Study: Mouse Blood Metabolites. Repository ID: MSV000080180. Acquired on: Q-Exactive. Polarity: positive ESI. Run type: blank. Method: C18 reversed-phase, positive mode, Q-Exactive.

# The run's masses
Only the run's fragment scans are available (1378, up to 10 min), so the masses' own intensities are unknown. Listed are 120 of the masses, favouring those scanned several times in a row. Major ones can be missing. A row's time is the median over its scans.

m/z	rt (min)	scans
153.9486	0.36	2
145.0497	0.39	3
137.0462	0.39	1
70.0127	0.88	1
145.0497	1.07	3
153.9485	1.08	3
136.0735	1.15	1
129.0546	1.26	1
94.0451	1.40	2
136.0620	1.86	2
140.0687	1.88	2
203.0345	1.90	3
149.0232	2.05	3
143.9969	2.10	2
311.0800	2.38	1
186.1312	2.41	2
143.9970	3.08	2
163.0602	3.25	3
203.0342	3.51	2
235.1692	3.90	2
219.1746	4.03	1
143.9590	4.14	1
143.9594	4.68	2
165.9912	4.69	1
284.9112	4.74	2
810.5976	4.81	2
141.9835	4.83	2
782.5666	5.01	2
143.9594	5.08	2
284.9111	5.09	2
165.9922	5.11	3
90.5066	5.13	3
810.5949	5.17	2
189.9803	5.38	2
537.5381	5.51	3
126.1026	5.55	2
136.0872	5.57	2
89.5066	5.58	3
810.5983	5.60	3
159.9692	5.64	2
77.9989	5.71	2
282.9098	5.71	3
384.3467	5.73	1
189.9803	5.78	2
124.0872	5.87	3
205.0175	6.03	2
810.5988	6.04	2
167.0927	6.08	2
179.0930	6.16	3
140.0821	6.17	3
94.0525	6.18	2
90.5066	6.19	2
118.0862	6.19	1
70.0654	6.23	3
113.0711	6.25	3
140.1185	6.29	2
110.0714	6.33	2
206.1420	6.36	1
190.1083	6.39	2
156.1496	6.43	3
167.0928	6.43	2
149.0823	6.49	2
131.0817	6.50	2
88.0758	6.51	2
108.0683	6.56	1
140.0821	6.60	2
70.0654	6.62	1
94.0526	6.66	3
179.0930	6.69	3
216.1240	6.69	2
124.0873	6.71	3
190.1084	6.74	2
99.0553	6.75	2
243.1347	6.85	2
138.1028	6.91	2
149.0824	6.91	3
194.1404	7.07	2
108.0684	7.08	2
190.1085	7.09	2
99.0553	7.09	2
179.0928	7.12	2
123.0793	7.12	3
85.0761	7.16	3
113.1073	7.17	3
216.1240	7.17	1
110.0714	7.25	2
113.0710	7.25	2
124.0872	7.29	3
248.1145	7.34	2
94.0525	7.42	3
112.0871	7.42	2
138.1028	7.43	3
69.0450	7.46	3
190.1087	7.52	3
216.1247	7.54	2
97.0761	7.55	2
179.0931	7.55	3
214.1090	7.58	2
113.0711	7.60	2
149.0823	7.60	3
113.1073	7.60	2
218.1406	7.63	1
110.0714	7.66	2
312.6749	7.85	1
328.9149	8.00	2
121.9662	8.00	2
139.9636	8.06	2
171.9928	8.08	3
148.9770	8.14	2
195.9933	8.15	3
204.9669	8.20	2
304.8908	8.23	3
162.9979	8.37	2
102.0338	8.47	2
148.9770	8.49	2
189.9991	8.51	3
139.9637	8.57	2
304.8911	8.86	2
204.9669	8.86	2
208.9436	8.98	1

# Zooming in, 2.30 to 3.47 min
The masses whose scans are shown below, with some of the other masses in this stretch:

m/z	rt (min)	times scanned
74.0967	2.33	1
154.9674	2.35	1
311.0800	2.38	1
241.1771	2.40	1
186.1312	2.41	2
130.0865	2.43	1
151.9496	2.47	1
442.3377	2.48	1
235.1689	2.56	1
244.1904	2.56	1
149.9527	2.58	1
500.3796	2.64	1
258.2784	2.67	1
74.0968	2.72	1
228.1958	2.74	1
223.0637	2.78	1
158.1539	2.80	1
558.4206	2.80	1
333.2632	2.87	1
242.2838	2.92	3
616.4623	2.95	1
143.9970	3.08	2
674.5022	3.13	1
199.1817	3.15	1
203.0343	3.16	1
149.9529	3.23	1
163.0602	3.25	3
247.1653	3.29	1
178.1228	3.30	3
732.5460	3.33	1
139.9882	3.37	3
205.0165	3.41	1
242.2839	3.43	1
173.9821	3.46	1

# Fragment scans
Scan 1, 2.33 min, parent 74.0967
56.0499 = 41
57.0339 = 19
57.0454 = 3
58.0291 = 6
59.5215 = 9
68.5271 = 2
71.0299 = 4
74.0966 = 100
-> Best ion formula, uncertain: C4H12N+. This scan alone may not settle the call.

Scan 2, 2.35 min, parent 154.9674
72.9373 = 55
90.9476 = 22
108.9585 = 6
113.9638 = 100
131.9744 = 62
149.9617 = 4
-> Likely inorganic or metal-containing ion.

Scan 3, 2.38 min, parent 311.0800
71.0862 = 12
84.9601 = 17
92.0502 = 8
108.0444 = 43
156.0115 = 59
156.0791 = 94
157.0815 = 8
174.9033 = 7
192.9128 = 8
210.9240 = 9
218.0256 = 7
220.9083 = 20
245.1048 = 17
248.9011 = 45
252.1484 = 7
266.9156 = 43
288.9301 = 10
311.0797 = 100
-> Tentatively Sulfadimethoxine, COc1cc(NS(=O)(=O)c2ccc(N)cc2)nc(OC)n1 (C12H14N4O4S, [M+H]+). Likely class: Benzene and substituted derivatives.
Annotated peaks: 71.0862 = C5H11+; 92.0502 = C6H6N+; 108.0444 = C6H6NO+; 156.0115 = C6H6NO2S+; 245.1048 = C12H13N4O2+ loss of H2O2S; 311.0797 = C12H15N4O4S+ precursor
Candidates for C12H14N4O4S [M+H]+, with the chance of each: Sulfadimethoxine, COc1cc(NS(=O)(=O)c2ccc(N)cc2)nc(OC)n1: 55%; sulphamoprine, COc1cc(OC)nc(NS(=O)(=O)c2ccc(N)cc2)n1: 26%; Sulfadoxine, COc1ncnc(NS(=O)(=O)c2ccc(N)cc2)c1OC: 9%; not listed: 10%

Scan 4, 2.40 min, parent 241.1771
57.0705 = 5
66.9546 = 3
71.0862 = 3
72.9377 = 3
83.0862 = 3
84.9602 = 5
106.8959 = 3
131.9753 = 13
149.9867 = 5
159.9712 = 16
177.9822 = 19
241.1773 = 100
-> Fragments with one fitting formula: 71.0862 C5H11+, 57.0705 C4H9+. No confident formula. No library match.

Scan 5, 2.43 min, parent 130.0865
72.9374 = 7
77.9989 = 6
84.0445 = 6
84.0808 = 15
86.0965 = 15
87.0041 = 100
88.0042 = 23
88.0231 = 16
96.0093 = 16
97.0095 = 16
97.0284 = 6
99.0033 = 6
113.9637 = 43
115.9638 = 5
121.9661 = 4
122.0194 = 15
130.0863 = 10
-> Ion C6H12NO2+, likely [M+H]+ of C6H11NO2; structure open. Some main peaks are unassigned, so the spectrum may be mixed.

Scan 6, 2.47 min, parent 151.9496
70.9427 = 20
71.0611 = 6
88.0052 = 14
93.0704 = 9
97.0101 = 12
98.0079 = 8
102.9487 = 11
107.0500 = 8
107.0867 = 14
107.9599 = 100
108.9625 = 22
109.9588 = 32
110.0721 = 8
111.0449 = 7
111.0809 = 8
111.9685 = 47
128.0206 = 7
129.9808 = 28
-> Likely inorganic or metal-containing ion. This scan alone may not settle the call.

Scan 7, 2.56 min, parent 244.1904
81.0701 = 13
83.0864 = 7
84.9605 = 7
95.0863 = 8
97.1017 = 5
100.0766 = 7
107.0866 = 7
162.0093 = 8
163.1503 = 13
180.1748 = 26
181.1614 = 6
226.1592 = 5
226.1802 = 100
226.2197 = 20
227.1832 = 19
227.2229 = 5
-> Ion C13H26NO3+, likely [M+H]+ of C13H25NO3; structure open. Likely class: Fatty Acyls.
Annotated peaks: 81.0701 = C6H9+; 83.0864 = C6H11+; 95.0863 = C7H11+; 97.1017 = C7H13+; 100.0766 = C5H10NO+; 107.0866 = C8H11+; 180.1748 = C12H22N+ loss of CH2O2 + H2O; 226.1802 = C13H24NO2+ loss of H2O
Candidates for C13H25NO3 [M+H]+, with the chance of each: 13-amino-13-oxotridecanoic acid, NC(=O)CCCCCCCCCCCC(=O)O (in silico): 21%; not listed: 79%

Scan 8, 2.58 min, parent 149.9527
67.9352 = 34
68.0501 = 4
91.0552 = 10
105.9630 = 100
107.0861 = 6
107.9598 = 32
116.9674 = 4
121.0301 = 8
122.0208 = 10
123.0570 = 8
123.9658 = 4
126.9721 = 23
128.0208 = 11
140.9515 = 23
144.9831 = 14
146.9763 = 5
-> Likely inorganic or metal-containing ion.

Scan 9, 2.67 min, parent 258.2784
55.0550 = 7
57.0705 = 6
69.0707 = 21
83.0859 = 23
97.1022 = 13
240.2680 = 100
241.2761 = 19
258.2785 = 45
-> Ion C16H36NO+, likely [M+H]+ of C16H35NO; structure open.
Annotated peaks: 55.0550 = C4H7+; 57.0705 = C4H9+; 69.0707 = C5H9+; 83.0859 = C6H11+; 97.1022 = C7H13+; 240.2680 = C16H34N+ loss of H2O; 258.2785 = C16H36NO+ precursor
Candidates for C16H35NO [M+H]+, with the chance of each: 1-aminohexadecan-2-ol, CCCCCCCCCCCCCCC(O)CN: 22%; CCCCCCCCCCCCC(O)CCCN (in silico): 3%; not listed: 75%

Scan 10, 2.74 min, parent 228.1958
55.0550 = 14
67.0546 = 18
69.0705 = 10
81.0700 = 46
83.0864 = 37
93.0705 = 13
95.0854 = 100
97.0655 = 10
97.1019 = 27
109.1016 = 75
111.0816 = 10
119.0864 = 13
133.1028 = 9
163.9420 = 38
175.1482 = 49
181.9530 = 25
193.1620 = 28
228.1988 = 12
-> Composition C13H26NO2+; not identified further.
Annotated peaks: 55.0550 = C4H7+; 67.0546 = C5H7+; 69.0705 = C5H9+; 81.0700 = C6H9+; 83.0864 = C6H11+; 93.0705 = C7H9+; 95.0854 = C7H11+; 97.0655 = C6H9O+; 97.1019 = C7H13+; 109.1016 = C8H13+; 111.0816 = C7H11O+; 119.0864 = C9H11+; 175.1482 = C13H19+ loss of 2 H2O + NH3; 228.1988 = C13H26NO2+ precursor

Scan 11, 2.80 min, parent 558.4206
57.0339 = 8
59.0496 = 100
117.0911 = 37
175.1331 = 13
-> [M+NH4]+ of C27H56O10: PPG (9), CC(O)COC(C)COC(C)COC(C)COC(C)COC(C)COC(C)COC(C)COC(C)CO.
Annotated peaks: 57.0339 = C3H5O+; 59.0496 = C3H7O+; 117.0911 = C6H13O2+; 175.1331 = C9H19O3+
Candidates for C27H56O10 [M+NH4]+, with the chance of each: PPG (9), CC(O)COC(C)COC(C)COC(C)COC(C)COC(C)COC(C)COC(C)COC(C)CO: 97%; not listed: 3%

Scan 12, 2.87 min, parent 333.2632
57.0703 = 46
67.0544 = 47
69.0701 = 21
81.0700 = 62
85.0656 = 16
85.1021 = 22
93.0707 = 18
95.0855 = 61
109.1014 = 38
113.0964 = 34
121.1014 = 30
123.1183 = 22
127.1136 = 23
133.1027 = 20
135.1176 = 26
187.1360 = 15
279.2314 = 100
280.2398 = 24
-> Ion C18H37O5+, likely [M+H]+ of C18H36O5; structure open.
Annotated peaks: 57.0703 = C4H9+; 67.0544 = C5H7+; 69.0701 = C5H9+; 81.0700 = C6H9+; 85.0656 = C5H9O+; 85.1021 = C6H13+; 93.0707 = C7H9+; 95.0855 = C7H11+; 109.1014 = C8H13+; 113.0964 = C7H13O+; 121.1014 = C9H13+; 135.1176 = C10H15+; 279.2314 = C18H31O2+ loss of 3 H2O
Candidates for C18H36O5 [M+H]+, with the chance of each: CCCCCC(O)C(O)CC(O)CCCCCCCCC(=O)O (in silico): 5%; 9,10,13-trihydroxystearic acid, CCCCCC(O)CCC(O)C(O)CCCCCCCC(=O)O: 4%; 9,12,13-trihydroxyoctadecanoic acid, CCCCCC(O)C(O)CCC(O)CCCCCCCC(=O)O (in silico): 3%; not listed: 88%

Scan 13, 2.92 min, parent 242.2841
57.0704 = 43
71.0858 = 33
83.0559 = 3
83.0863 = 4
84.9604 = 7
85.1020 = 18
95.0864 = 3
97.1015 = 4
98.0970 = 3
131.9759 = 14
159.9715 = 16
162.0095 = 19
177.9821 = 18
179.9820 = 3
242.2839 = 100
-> Composition C16H36N+; not identified further.
Annotated peaks: 57.0704 = C4H9+; 71.0858 = C5H11+; 83.0863 = C6H11+; 85.1020 = C6H13+; 97.1015 = C7H13+; 242.2839 = C16H36N+ precursor

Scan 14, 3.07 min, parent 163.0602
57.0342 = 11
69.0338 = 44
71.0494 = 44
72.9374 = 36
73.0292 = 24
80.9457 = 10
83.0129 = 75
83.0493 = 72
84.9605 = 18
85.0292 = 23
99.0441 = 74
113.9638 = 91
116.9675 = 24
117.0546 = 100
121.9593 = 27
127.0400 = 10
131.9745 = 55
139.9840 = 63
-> Composition C6H11O5+; not identified further.
Annotated peaks: 57.0342 = C3H5O+; 69.0338 = C4H5O+ loss of C2H6O4; 71.0494 = C4H7O+ loss of C2H4O4; 73.0292 = C3H5O2+ loss of C3H6O3; 83.0129 = C4H3O2+; 83.0493 = C5H7O+ loss of CH4O4; 85.0292 = C4H5O2+ loss of C2H6O3; 99.0441 = C5H7O2+ loss of CH2O2 + H2O; 117.0546 = C5H9O3+ loss of CH2O2; 127.0400 = C6H7O3+ loss of 2 H2O

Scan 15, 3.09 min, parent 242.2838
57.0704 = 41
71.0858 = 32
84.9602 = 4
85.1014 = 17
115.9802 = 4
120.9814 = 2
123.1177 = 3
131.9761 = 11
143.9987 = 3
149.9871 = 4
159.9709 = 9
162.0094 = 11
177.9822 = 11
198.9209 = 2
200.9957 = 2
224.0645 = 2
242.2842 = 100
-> Composition C16H36N+; not identified further.
Annotated peaks: 57.0704 = C4H9+; 71.0858 = C5H11+; 85.1014 = C6H13+; 242.2842 = C16H36N+ precursor

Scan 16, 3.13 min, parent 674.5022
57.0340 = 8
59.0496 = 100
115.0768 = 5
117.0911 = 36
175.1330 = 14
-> [M+NH4]+ of C33H68O12: PPG (11), CC(O)COC(C)COC(C)COC(C)COC(C)COC(C)COC(C)COC(C)COC(C)COC(C)COC(C)CO.
Annotated peaks: 57.0340 = C3H5O+; 59.0496 = C3H7O+; 117.0911 = C6H13O2+; 175.1330 = C9H19O3+
Candidates for C33H68O12 [M+NH4]+, with the chance of each: PPG (11), CC(O)COC(C)COC(C)COC(C)COC(C)COC(C)COC(C)COC(C)COC(C)COC(C)COC(C)CO: 94%; not listed: 6%

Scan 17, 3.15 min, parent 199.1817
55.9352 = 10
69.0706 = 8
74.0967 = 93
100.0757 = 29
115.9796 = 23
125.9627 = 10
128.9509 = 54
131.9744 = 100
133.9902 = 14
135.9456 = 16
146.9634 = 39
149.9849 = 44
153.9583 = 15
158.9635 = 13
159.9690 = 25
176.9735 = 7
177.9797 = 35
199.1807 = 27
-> Ion C11H23N2O+, likely [M+H]+ of C11H22N2O; structure open. Some main peaks are unassigned, so the spectrum may be mixed.

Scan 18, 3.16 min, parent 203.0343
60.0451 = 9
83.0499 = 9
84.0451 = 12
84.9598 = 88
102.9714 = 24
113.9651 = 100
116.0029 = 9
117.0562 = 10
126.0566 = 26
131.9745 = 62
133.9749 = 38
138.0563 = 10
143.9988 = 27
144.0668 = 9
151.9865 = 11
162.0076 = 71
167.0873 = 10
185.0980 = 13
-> Fragments with one fitting formula: 84.0451 C4H6NO+, 60.0451 C2H6NO+. No confident formula. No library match.

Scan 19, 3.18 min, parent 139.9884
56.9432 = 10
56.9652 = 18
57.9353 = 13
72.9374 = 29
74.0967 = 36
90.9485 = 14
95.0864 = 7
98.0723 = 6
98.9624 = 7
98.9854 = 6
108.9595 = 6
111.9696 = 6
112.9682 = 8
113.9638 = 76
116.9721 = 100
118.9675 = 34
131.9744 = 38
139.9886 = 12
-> Likely inorganic or metal-containing ion.

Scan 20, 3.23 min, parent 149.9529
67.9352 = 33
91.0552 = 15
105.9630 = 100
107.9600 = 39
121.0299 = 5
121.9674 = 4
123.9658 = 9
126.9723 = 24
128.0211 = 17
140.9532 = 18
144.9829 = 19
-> Likely inorganic or metal-containing ion.

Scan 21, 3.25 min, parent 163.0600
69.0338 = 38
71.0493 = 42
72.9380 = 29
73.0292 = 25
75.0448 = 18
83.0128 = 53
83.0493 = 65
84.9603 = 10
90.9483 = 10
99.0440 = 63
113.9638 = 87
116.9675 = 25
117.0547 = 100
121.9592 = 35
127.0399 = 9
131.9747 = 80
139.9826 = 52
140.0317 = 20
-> Composition C6H11O5+; not identified further.
Annotated peaks: 69.0338 = C4H5O+ loss of C2H6O4; 71.0493 = C4H7O+ loss of C2H4O4; 73.0292 = C3H5O2+ loss of C3H6O3; 75.0448 = C3H7O2+ loss of C3H4O3; 83.0128 = C4H3O2+; 83.0493 = C5H7O+ loss of CH4O4; 99.0440 = C5H7O2+ loss of CH2O2 + H2O; 117.0547 = C5H9O3+ loss of CH2O2; 127.0399 = C6H7O3+ loss of 2 H2O

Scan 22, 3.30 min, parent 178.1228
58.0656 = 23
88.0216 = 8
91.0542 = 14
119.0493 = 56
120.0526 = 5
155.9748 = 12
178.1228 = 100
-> Composition C11H16NO+; not identified further.
Annotated peaks: 58.0656 = C3H8N+; 91.0542 = C7H7+ loss of C4H9NO; 119.0493 = C8H7O+ loss of C3H9N; 178.1228 = C11H16NO+ precursor
Candidates for C11H16NO [M]+, with the chance of each: (3-formylphenyl)methyl-trimethylazanium, C[N+](C)(C)Cc1cccc(C=O)c1: 34%; (2-formylphenyl)methyl-trimethylazanium, C[N+](C)(C)Cc1ccccc1C=O: 27%; trimethyl(phenacyl)azanium, C[N+](C)(C)CC(=O)c1ccccc1: 16%; (4-formylphenyl)methyl-trimethylazanium, C[N+](C)(C)Cc1ccc(C=O)cc1: 4%; not listed: 19%

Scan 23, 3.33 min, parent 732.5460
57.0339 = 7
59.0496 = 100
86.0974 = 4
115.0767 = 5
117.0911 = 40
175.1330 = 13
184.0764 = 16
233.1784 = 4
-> [M+NH4]+ of C36H74O13: PPG (12), CC(O)COC(C)COC(C)COC(C)COC(C)COC(C)COC(C)COC(C)COC(C)COC(C)COC(C)COC(C)CO.
Annotated peaks: 57.0339 = C3H5O+; 59.0496 = C3H7O+; 117.0911 = C6H13O2+; 175.1330 = C9H19O3+; 184.0764 = C12H10NO+
Candidates for C36H74O13 [M+NH4]+, with the chance of each: PPG (12), CC(O)COC(C)COC(C)COC(C)COC(C)COC(C)COC(C)COC(C)COC(C)COC(C)COC(C)COC(C)CO: 94%; not listed: 6%

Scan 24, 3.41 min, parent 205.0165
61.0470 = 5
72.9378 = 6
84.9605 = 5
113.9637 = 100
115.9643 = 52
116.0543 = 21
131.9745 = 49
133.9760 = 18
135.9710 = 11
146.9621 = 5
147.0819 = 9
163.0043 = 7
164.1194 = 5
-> Likely inorganic or metal-containing ion.

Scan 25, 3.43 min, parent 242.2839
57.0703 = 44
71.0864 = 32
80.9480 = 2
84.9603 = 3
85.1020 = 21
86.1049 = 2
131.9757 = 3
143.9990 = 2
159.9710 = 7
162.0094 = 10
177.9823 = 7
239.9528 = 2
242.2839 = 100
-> Composition C16H36N+; not identified further.
Annotated peaks: 57.0703 = C4H9+; 71.0864 = C5H11+; 85.1020 = C6H13+; 242.2839 = C16H36N+ precursor

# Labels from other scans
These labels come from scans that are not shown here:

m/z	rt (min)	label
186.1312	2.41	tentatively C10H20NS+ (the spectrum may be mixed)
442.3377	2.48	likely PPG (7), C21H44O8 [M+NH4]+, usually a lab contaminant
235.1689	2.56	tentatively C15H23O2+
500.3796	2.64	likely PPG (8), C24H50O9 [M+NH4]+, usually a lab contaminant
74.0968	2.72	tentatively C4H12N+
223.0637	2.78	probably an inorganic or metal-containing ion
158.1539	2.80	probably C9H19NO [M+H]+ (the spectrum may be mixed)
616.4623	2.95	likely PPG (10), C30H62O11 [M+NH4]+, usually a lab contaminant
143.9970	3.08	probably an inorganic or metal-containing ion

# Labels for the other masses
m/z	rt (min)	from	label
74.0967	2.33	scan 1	tentatively C4H12N+
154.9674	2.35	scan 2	probably an inorganic or metal-containing ion
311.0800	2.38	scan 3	tentatively Sulfadimethoxine, C12H14N4O4S [M+H]+, often an added standard
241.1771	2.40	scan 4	no label
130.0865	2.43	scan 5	probably C6H11NO2 [M+H]+ (the spectrum may be mixed)
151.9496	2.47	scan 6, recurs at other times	probably an inorganic or metal-containing ion (perhaps background, or a peak's tail)
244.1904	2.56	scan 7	probably C13H25NO3 [M+H]+
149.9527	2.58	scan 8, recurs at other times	probably an inorganic or metal-containing ion (perhaps background, or a peak's tail)
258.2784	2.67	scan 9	probably C16H35NO [M+H]+
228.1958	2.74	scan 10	C13H26NO2+
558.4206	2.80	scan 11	PPG (9), C27H56O10 [M+NH4]+, usually a lab contaminant
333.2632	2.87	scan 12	probably C18H36O5 [M+H]+
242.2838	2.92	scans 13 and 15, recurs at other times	C16H36N+ (perhaps background, or a peak's tail)
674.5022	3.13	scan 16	PPG (11), C33H68O12 [M+NH4]+, usually a lab contaminant
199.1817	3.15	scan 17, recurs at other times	probably C11H22N2O [M+H]+ (the spectrum may be mixed) (perhaps background, or a peak's tail)
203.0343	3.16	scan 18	no label
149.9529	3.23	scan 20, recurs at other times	probably an inorganic or metal-containing ion (perhaps background, or a peak's tail)
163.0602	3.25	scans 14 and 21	C6H11O5+
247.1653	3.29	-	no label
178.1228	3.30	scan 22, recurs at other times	C11H16NO+ (perhaps background, or a peak's tail)
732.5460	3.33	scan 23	PPG (12), C36H74O13 [M+NH4]+, usually a lab contaminant
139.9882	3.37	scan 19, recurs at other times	probably an inorganic or metal-containing ion (perhaps background, or a peak's tail)
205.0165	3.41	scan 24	probably an inorganic or metal-containing ion
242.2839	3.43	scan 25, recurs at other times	C16H36N+ (perhaps background, or a peak's tail)
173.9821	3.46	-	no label